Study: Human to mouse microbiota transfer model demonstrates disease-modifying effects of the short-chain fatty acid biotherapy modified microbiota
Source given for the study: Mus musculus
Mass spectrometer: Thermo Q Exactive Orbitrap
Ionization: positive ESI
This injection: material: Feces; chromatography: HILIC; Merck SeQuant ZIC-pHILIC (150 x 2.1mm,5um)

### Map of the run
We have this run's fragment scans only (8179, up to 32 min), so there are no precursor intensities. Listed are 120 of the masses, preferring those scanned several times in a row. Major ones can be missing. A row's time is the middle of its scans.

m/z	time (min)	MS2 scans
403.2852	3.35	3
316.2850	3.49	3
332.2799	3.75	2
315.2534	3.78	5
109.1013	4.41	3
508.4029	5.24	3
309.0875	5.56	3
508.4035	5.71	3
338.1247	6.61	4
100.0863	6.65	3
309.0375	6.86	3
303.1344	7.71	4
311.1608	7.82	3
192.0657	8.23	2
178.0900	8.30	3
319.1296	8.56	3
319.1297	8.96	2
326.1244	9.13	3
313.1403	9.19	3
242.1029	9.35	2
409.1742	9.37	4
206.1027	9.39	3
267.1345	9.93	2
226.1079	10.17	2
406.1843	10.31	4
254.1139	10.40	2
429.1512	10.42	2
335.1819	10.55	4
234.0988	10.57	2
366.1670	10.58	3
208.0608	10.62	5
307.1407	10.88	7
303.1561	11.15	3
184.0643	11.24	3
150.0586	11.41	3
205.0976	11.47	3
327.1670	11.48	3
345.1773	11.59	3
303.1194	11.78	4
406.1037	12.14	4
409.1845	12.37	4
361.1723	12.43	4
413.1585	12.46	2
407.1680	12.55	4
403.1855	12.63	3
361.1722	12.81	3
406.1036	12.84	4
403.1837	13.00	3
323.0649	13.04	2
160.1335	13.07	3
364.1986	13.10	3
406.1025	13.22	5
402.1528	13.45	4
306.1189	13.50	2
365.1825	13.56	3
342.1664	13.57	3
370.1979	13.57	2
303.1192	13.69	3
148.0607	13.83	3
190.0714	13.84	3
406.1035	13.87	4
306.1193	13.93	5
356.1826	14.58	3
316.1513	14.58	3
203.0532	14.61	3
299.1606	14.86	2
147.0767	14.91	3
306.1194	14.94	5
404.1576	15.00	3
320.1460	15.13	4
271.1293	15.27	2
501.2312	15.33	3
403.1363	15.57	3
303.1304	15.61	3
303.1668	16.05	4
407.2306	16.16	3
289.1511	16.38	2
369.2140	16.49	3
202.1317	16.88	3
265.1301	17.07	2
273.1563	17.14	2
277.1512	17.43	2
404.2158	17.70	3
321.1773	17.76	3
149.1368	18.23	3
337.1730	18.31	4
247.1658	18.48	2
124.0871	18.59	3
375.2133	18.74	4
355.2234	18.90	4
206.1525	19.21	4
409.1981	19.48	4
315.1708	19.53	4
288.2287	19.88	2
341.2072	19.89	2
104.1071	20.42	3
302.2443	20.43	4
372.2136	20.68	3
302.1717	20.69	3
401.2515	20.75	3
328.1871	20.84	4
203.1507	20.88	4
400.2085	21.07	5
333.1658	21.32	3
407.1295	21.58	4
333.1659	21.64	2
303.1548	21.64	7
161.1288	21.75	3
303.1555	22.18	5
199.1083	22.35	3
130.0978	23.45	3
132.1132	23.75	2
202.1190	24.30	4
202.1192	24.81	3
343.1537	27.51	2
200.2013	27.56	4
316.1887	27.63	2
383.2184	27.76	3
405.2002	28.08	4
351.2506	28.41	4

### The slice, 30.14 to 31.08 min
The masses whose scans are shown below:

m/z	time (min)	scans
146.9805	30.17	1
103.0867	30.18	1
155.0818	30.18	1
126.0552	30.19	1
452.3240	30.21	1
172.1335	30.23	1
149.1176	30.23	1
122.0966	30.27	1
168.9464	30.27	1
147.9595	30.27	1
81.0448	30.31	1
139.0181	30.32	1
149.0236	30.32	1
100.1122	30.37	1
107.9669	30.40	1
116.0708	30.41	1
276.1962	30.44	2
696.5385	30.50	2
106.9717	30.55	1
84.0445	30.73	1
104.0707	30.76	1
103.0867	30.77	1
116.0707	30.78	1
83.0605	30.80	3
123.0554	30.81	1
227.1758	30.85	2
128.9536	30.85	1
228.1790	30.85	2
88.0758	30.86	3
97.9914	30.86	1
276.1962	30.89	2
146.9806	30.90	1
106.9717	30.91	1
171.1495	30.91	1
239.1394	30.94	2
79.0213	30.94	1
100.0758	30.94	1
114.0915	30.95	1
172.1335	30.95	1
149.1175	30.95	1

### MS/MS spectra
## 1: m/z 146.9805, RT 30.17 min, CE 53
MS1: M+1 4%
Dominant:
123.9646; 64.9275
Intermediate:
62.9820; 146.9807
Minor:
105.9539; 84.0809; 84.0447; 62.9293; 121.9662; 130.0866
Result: Likely inorganic or metal-containing ion. Confidence 0.80.

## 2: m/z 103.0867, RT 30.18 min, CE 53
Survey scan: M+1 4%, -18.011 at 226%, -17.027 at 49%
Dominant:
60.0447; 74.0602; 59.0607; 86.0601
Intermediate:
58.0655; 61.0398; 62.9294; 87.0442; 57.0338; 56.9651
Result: Likely formula C4H10N2O ([M+H]+, ion C4H11N2O+). Confidence 0.83.
Annotated peaks: 86.0601 C4H8NO+ loss of NH3; 74.0602 C3H8NO+ loss of CH3N; 60.0447 C2H6NO+ loss of C2H5N; 59.0607 C2H7N2+ loss of C2H4O; 58.0655 C3H8N+ loss of CH3NO; 57.0338 C3H5O+ loss of CH6N2

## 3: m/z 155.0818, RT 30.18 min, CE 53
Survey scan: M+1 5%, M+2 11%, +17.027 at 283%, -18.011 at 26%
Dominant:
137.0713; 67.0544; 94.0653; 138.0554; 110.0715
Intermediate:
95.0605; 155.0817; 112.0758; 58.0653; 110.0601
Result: Composition C7H11N2O2+; not identified further. Confidence 1.00.
Annotated peaks: 155.0817 C7H11N2O2+ (precursor); 138.0554 C7H8NO2+ loss of NH3; 137.0713 C7H9N2O+ loss of H2O; 112.0758 C6H10NO+ loss of HNCO; 110.0601 C6H8NO+ loss of CH3NO; 95.0605 C5H7N2+ loss of C2H4O2; 94.0653 C6H8N+ loss of CH3NO2; 67.0544 C5H7+ loss of C2H4N2O2; 58.0653 C3H8N+ loss of C4H3NO2

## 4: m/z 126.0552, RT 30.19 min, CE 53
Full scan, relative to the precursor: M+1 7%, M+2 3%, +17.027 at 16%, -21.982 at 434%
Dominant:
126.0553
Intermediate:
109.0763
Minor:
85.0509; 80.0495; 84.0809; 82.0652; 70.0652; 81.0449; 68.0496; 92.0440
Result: Best ion formula, uncertain: C6H8NO2+.

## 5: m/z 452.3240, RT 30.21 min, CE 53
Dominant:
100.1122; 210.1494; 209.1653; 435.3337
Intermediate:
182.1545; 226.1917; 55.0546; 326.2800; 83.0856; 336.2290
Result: Fragments with one fitting formula: 100.1122 C6H14N+, 83.0856 C6H11+, 55.0546 C4H7+.

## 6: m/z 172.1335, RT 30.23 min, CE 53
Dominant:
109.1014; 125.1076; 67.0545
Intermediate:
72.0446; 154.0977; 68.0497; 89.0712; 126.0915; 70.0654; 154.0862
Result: Composition C9H18NO2+; not identified further. Confidence 0.99.
Annotated peaks: 126.0915 C7H12NO+ loss of C2H6O; 109.1014 C8H13+ loss of CH5NO2; 72.0446 C3H6NO+; 70.0654 C4H8N+; 68.0497 C4H6N+; 67.0545 C5H7+

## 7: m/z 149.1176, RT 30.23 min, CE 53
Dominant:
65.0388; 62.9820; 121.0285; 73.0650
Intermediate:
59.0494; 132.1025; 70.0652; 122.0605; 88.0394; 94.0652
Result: Fragments with one fitting formula: 73.0650 C4H9O+, 70.0652 C4H8N+, 59.0494 C3H7O+. Often a marker: 70.0652 (proline immonium); isomers are possible. The spectrum may be mixed.

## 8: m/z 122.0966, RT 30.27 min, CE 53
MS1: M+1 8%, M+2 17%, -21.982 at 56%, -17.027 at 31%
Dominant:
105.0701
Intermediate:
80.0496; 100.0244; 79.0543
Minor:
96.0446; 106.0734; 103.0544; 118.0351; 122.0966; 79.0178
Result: Likely formula C8H11N ([M+H]+, ion C8H12N+). Confidence 0.82.
Chance of each structure for C8H11N [M+H]+: Phenethylamine, NCCc1ccccc1: 0.15; 2,6-Xylidine, Cc1cccc(C)c1N: 0.06; not listed: 0.79
Annotated peaks: 122.0966 C8H12N+ (precursor); 105.0701 C8H9+ loss of NH3; 80.0496 C5H6N+ loss of C3H6; 79.0543 C6H7+ loss of C2H5N

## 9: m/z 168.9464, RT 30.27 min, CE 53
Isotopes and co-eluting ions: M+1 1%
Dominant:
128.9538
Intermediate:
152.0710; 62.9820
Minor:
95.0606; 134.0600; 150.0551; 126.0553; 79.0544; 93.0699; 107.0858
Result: Unknown.

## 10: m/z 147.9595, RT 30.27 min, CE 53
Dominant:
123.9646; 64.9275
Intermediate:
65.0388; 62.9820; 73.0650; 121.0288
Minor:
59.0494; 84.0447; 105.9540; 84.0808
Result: No confident match or formula.

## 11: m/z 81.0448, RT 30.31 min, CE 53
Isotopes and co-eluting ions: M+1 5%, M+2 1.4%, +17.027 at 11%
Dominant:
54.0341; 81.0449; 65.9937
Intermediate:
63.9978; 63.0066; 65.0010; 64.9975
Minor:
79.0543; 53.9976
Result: Likely formula C4H4N2 ([M+H]+, ion C4H5N2+).

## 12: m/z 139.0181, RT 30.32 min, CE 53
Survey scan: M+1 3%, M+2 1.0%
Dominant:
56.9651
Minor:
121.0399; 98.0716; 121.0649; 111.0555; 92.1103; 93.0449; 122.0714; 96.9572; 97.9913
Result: No annotation.

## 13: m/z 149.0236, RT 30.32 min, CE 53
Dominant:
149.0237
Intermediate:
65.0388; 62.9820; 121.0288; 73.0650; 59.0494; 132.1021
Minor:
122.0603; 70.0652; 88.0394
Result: Losses from the precursor: CO to 121.0288. Fragments with one fitting formula: 88.0394 C3H6NO2+, 70.0652 C4H8N+. Often a marker: 70.0652 (proline immonium); isomers are possible. The spectrum may be mixed.

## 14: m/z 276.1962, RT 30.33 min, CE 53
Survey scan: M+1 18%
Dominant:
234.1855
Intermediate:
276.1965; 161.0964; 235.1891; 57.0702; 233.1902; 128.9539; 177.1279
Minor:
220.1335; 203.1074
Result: Likely formula C17H25NO2 ([M+H]+, ion C17H26NO2+). Confidence 0.79.
Annotated peaks: 276.1965 C17H26NO2+ (precursor); 234.1855 C15H24NO+ loss of C2H2O; 233.1902 C16H25O+ loss of HNCO; 220.1335 C13H18NO2+ loss of C4H8; 203.1074 C13H15O2+ loss of C4H11N; 177.1279 C12H17O+ loss of C5H9NO; 161.0964 C11H13O+; 57.0702 C4H9+

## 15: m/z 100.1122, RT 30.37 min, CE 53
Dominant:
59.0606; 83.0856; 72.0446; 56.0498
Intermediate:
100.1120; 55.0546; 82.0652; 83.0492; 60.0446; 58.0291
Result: Likely formula C6H13N ([M+H]+, ion C6H14N+). The spectrum may be mixed.

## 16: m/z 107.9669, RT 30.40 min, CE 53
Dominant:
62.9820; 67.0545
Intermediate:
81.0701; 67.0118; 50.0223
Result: No annotation.

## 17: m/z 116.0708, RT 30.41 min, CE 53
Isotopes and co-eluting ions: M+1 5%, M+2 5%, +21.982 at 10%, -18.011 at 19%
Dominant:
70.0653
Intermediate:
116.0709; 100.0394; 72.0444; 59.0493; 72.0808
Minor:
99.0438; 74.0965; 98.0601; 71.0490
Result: Likely Proline, O=C(O)C1CCCN1 (C5H9NO2, [M+H]+). Confidence 0.79. Class: Carboxylic acids and derivatives.
Chance of each structure for C5H9NO2 [M+H]+: Proline, O=C(O)C1CCCN1: 0.79; 2-iminopentanoic acid, CCCC(=N)C(=O)O: 0.05; 2-(prop-1-enylamino)acetic acid, CC=CNCC(=O)O: 0.04; not listed: 0.12
Annotated peaks: 116.0709 C5H10NO2+ (precursor); 100.0394 C4H6NO2+ loss of CH4; 99.0438 C5H7O2+ loss of NH3; 98.0601 C5H8NO+ loss of H2O; 72.0808 C4H10N+ loss of CO2; 72.0444 C3H6NO+ loss of C2H4O; 71.0490 C4H7O+ loss of CH3NO; 70.0653 C4H8N+ pyrrolinium (proline/pyrrolidine immonium); 59.0493 C3H7O+ loss of C2H3NO

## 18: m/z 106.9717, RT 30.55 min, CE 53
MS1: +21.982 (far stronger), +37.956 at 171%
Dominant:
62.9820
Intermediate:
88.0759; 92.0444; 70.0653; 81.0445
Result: Losses from the precursor: CO2 to 62.9820.

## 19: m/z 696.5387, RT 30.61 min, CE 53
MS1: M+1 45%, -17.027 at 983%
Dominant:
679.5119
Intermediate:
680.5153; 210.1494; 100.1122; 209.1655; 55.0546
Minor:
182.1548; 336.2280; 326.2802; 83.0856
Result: Tentatively O=C1CCCCC(=O)NCCCCCCNC(=O)CCCCC(=O)NCCCCCCNC(=O)CCCCC(=O)NCCCCCCN1 or a related isomer (C36H66N6O6, [M+NH4]+). Confidence 0.51.
Chance of each structure for C36H66N6O6 [M+NH4]+: O=C1CCCCC(=O)NCCCCCCNC(=O)CCCCC(=O)NCCCCCCNC(=O)CCCCC(=O)NCCCCCCN1: 0.41; not listed: 0.59
Annotated peaks: 679.5119 C36H67N6O6+ loss of NH3; 336.2280 C18H30N3O3+; 326.2802 C18H36N3O2+; 210.1494 C12H20NO2+; 209.1655 C12H21N2O+; 182.1548 C11H20NO+; 100.1122 C6H14N+; 83.0856 C6H11+; 55.0546 C4H7+

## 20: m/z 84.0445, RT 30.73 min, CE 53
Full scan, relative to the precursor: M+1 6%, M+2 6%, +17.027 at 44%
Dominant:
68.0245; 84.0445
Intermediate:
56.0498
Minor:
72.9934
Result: Best ion formula, uncertain: C4H6NO+. Possibly formed in the source.

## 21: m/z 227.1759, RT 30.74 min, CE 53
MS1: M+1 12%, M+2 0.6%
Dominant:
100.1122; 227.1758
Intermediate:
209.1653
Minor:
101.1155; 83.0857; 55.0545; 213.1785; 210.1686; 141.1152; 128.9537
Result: Composition C12H23N2O2+; not identified further. Confidence 1.00.
Annotated peaks: 227.1758 C12H23N2O2+ (precursor); 209.1653 C12H21N2O+ loss of H2O; 100.1122 C6H14N+; 83.0857 C6H11+; 55.0545 C4H7+

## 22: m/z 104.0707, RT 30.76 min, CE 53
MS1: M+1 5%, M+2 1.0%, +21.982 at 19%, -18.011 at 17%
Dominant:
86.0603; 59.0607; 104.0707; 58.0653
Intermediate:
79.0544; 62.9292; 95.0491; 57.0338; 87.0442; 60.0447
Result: Likely formula C4H9NO2 ([M+H]+, ion C4H10NO2+).

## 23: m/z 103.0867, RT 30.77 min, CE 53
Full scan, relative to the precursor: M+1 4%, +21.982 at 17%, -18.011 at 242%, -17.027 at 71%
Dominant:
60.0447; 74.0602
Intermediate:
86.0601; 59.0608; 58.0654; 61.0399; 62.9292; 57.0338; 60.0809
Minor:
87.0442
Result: Likely formula C4H10N2O ([M+H]+, ion C4H11N2O+). Confidence 0.83.
Annotated peaks: 86.0601 C4H8NO+ loss of NH3; 74.0602 C3H8NO+ loss of CH3N; 60.0809 C3H10N+ loss of HNCO; 60.0447 C2H6NO+ loss of C2H5N; 59.0608 C2H7N2+ loss of C2H4O; 58.0654 C3H8N+ loss of CH3NO; 57.0338 C3H5O+ loss of CH6N2

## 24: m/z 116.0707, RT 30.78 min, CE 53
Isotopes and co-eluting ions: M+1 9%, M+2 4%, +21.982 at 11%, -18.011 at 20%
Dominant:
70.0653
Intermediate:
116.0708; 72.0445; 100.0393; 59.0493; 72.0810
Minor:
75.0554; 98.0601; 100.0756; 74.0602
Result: Likely formula C5H9NO2 ([M+H]+, ion C5H10NO2+). Confidence 0.83. Class: Carboxylic acids and derivatives.
Chance of each structure for C5H9NO2 [M+H]+: Proline, O=C(O)C1CCCN1: 0.19; not listed: 0.81
Annotated peaks: 116.0708 C5H10NO2+ (precursor); 100.0393 C4H6NO2+ loss of CH4; 98.0601 C5H8NO+ loss of H2O; 74.0602 C3H8NO+ loss of C2H2O; 72.0810 C4H10N+ loss of CO2; 72.0445 C3H6NO+ loss of C2H4O; 70.0653 C4H8N+ loss of CH2O2; 59.0493 C3H7O+ loss of C2H3NO

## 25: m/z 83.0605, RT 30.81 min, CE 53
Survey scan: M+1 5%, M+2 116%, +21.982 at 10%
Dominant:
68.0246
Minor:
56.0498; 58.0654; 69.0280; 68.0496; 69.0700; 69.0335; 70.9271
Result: Likely formula C4H6N2 ([M+H]+, ion C4H7N2+). Some main peaks are unassigned, so the spectrum may be mixed.

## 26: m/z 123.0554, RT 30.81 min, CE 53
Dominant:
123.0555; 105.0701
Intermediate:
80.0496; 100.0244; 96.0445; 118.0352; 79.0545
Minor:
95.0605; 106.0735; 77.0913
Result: Composition C6H7N2O+; not identified further. The spectrum may be mixed.

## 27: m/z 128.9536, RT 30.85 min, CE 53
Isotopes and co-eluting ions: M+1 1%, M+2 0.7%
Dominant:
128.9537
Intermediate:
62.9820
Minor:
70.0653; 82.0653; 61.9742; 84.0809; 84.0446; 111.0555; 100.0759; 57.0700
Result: No confident match or formula.

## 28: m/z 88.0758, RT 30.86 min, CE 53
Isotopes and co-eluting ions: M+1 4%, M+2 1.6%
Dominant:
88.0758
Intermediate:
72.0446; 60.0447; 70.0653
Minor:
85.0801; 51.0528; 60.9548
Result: Best ion formula, uncertain: C4H10NO+. This spectrum alone may not be enough to confirm it. Confidence 0.64.
Annotated peaks: 88.0758 C4H10NO+ (precursor); 72.0446 C3H6NO+ loss of CH4; 70.0653 C4H8N+ loss of H2O; 60.0447 C2H6NO+ loss of C2H4

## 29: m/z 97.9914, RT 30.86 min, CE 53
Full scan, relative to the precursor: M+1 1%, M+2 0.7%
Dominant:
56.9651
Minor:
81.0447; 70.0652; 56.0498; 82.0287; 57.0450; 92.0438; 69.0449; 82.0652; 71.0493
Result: Likely inorganic or metal-containing ion. Confidence 0.80.

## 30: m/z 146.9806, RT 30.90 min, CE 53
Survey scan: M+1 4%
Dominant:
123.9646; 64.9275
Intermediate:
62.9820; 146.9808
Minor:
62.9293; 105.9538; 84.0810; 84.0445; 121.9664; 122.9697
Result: Likely inorganic or metal-containing ion. Confidence 0.80.

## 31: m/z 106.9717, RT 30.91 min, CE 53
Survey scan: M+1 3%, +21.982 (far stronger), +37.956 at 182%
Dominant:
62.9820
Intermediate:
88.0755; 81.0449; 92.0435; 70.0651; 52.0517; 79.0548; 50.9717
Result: Losses from the precursor: CO2 to 62.9820.

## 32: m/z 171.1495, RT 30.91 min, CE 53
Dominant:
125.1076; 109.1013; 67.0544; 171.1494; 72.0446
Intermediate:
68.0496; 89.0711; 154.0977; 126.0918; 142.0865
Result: Best ion formula, uncertain: C9H19N2O+. Confidence 0.89. The spectrum may be mixed.
Annotated peaks: 171.1494 C9H19N2O+ (precursor); 126.0918 C7H12NO+ loss of C2H7N; 125.1076 C7H13N2+ loss of C2H6O; 109.1013 C8H13+ loss of CH6N2O; 89.0711 C3H9N2O+ loss of C6H10; 72.0446 C3H6NO+ loss of C6H13N; 68.0496 C4H6N+; 67.0544 C5H7+

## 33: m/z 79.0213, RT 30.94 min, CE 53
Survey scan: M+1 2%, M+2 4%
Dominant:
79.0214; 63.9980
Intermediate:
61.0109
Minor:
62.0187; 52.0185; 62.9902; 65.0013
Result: [M+H]+ of C2H6OS; probably Dimethyl sulfoxide, C[S+](C)[O-] or a near isomer. Confidence 0.78.
Chance of each structure for C2H6OS [M+H]+: Dimethyl sulfoxide, C[S+](C)[O-]: 0.39; not listed: 0.61
Annotated peaks: 79.0214 C2H7OS+ (precursor); 61.0109 C2H5S+ loss of H2O

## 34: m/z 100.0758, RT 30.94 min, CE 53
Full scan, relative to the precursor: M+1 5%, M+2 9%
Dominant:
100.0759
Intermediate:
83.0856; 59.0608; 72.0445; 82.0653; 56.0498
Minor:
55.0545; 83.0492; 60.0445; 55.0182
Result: Likely formula C5H9NO ([M+H]+, ion C5H10NO+). Confidence 0.80.
Annotated peaks: 100.0759 C5H10NO+ (precursor); 83.0492 C5H7O+ loss of NH3; 82.0653 C5H8N+ loss of H2O; 72.0445 C3H6NO+ loss of C2H4; 60.0445 C2H6NO+ loss of C3H4; 56.0498 C3H6N+ loss of C2H4O; 55.0545 C4H7+ loss of CH3NO; 55.0182 C3H3O+ loss of C2H7N

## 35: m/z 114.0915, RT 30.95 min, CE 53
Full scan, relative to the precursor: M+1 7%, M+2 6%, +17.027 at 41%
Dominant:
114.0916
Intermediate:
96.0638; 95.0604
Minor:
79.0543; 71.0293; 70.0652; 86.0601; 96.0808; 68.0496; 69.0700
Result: Composition C6H12NO+; not identified further.

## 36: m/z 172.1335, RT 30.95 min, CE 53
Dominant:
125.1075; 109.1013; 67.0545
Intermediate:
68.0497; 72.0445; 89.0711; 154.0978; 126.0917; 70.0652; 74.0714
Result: Composition C9H18NO2+; not identified further. Confidence 0.97. The spectrum may be mixed.
Chance of each structure for C9H17NO2 [M+H]+: gabapentin, NCC1(CC(=O)O)CCCCC1: 0.26; not listed: 0.74
Annotated peaks: 126.0917 C7H12NO+ loss of C2H6O; 109.1013 C8H13+ loss of CH5NO2; 72.0445 C3H6NO+; 70.0652 C4H8N+; 68.0497 C4H6N+; 67.0545 C5H7+

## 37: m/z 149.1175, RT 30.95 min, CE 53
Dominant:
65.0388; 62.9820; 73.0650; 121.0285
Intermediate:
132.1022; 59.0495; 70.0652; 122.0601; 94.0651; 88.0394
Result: Fragments with one fitting formula: 73.0650 C4H9O+, 70.0652 C4H8N+, 59.0495 C3H7O+. Often a marker: 70.0652 (proline immonium); isomers are possible. The spectrum may be mixed.

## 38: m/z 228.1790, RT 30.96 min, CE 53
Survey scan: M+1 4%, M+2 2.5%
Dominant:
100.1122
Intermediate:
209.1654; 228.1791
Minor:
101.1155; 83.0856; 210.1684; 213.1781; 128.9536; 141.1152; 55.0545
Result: Tentatively 1,8-diazacyclotetradecane-2,7-dione, O=C1CCCCC(=O)NCCCCCCN1 (C12H22N2O2, [M+H]+). What was isolated is the M+1 isotope of that ion. Confidence 0.59.

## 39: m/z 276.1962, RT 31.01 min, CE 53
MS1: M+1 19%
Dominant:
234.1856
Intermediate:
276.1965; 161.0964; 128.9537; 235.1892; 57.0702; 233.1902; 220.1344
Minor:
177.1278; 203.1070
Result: Composition C17H26NO2+; not identified further. Confidence 0.93.
Chance of each structure for C17H25NO2 [M+H]+: CC(C)(C)c1cc(C2CC(=O)N2)cc(C(C)(C)C)c1O (in silico): 0.10; 3-(3,5-ditert-butyl-2-hydroxyphenyl)prop-2-enamide, CC(C)(C)c1cc(C=CC(N)=O)c(O)c(C(C)(C)C)c1: 0.03; not listed: 0.87
Annotated peaks: 276.1965 C17H26NO2+ (precursor); 234.1856 C15H24NO+ loss of C2H2O; 233.1902 C16H25O+ loss of HNCO; 220.1344 C13H18NO2+ loss of C4H8; 203.1070 C13H15O2+ loss of C4H11N; 177.1278 C12H17O+ loss of C5H9NO; 161.0964 C11H13O+; 57.0702 C4H9+

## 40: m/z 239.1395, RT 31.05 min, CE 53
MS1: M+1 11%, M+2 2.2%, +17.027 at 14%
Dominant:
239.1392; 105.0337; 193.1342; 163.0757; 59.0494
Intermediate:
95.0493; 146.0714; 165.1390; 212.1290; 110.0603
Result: Composition C12H19N2O3+; not identified further. Confidence 0.99.
Annotated peaks: 239.1392 C12H19N2O3+ (precursor); 212.1290 C11H18NO3+ loss of HCN; 193.1342 C11H17N2O+ loss of CH2O2; 165.1390 C10H17N2+ loss of C2H2O3; 163.0757 C10H11O2+ loss of C2H8N2O; 110.0603 C6H8NO+; 105.0337 C7H5O+; 95.0493 C6H7O+; 59.0494 C3H7O+

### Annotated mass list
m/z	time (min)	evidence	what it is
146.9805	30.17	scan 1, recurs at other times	probably an inorganic or metal-containing ion (perhaps background, or a peak's tail)
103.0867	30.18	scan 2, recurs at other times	probably C4H10N2O [M+H]+ (perhaps background, or a peak's tail)
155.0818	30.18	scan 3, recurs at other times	C7H11N2O2+ (perhaps background, or a peak's tail)
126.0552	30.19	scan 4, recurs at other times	tentatively C6H8NO2+ (perhaps background, or a peak's tail)
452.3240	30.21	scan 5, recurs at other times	unknown (perhaps background, or a peak's tail)
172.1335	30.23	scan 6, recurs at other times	C9H18NO2+ (perhaps background, or a peak's tail)
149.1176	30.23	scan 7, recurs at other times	unknown (perhaps background, or a peak's tail)
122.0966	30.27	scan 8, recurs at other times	probably C8H11N [M+H]+ (perhaps background, or a peak's tail)
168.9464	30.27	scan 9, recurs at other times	unknown (perhaps background, or a peak's tail)
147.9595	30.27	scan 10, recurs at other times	unknown (perhaps background, or a peak's tail)
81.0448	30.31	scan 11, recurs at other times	probably C4H4N2 [M+H]+ (perhaps background, or a peak's tail)
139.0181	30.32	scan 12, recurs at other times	unknown (perhaps background, or a peak's tail)
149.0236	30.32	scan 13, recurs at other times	unknown (perhaps background, or a peak's tail)
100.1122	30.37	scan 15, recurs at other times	probably C6H13N [M+H]+ (the spectrum may be mixed) (perhaps background, or a peak's tail)
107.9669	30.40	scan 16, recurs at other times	unknown (perhaps background, or a peak's tail)
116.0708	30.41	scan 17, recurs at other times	likely Proline, C5H9NO2 [M+H]+ (perhaps background, or a peak's tail)
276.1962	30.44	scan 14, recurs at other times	probably C17H25NO2 [M+H]+ (perhaps background, or a peak's tail)
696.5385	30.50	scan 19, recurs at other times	tentatively O=C1CCCCC(=O)NCCCCCCNC(=O)CCCCC(=O)NCCCCCCNC(=O)CCCCC(=O)NCCCCCCN1 or an isomer, C36H66N6O6 [M+NH4]+, usually a lab contaminant (perhaps background, or a peak's tail)
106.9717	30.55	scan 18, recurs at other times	unknown (perhaps background, or a peak's tail)
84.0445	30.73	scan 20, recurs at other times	tentatively C4H6NO+ (perhaps background, or a peak's tail)
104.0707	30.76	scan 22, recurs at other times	probably C4H9NO2 [M+H]+ (perhaps background, or a peak's tail)
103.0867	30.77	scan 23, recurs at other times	probably C4H10N2O [M+H]+ (perhaps background, or a peak's tail)
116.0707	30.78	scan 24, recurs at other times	probably C5H9NO2 [M+H]+ (perhaps background, or a peak's tail)
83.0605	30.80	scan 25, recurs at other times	probably C4H6N2 [M+H]+ (the spectrum may be mixed) (perhaps background, or a peak's tail)
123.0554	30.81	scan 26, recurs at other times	probably C6H7N2O+ (the spectrum may be mixed) (perhaps background, or a peak's tail)
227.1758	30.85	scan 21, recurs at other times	C12H23N2O2+ (perhaps background, or a peak's tail)
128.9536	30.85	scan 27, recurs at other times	unknown (perhaps background, or a peak's tail)
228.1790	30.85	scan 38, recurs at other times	perhaps an isotope peak of C12H23N2O2+ (perhaps background, or a peak's tail)
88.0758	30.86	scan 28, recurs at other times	tentatively C4H10NO+ (perhaps background, or a peak's tail)
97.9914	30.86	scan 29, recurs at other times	probably an inorganic or metal-containing ion (perhaps background, or a peak's tail)
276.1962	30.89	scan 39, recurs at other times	C17H26NO2+ (perhaps background, or a peak's tail)
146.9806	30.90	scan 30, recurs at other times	probably an inorganic or metal-containing ion (perhaps background, or a peak's tail)
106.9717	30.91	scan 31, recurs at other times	unknown (perhaps background, or a peak's tail)
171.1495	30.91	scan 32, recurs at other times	tentatively C9H19N2O+ (the spectrum may be mixed) (perhaps background, or a peak's tail)
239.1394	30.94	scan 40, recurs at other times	C12H19N2O3+ (perhaps background, or a peak's tail)
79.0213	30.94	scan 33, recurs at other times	likely Dimethyl sulfoxide or an isomer, C2H6OS [M+H]+, usually a lab contaminant (perhaps background, or a peak's tail)
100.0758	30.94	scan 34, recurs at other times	probably C5H9NO [M+H]+ (perhaps background, or a peak's tail)
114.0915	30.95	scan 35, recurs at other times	probably C6H12NO+ (perhaps background, or a peak's tail)
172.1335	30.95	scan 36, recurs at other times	C9H18NO2+ (the spectrum may be mixed) (perhaps background, or a peak's tail)
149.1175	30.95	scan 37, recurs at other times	unknown (perhaps background, or a peak's tail)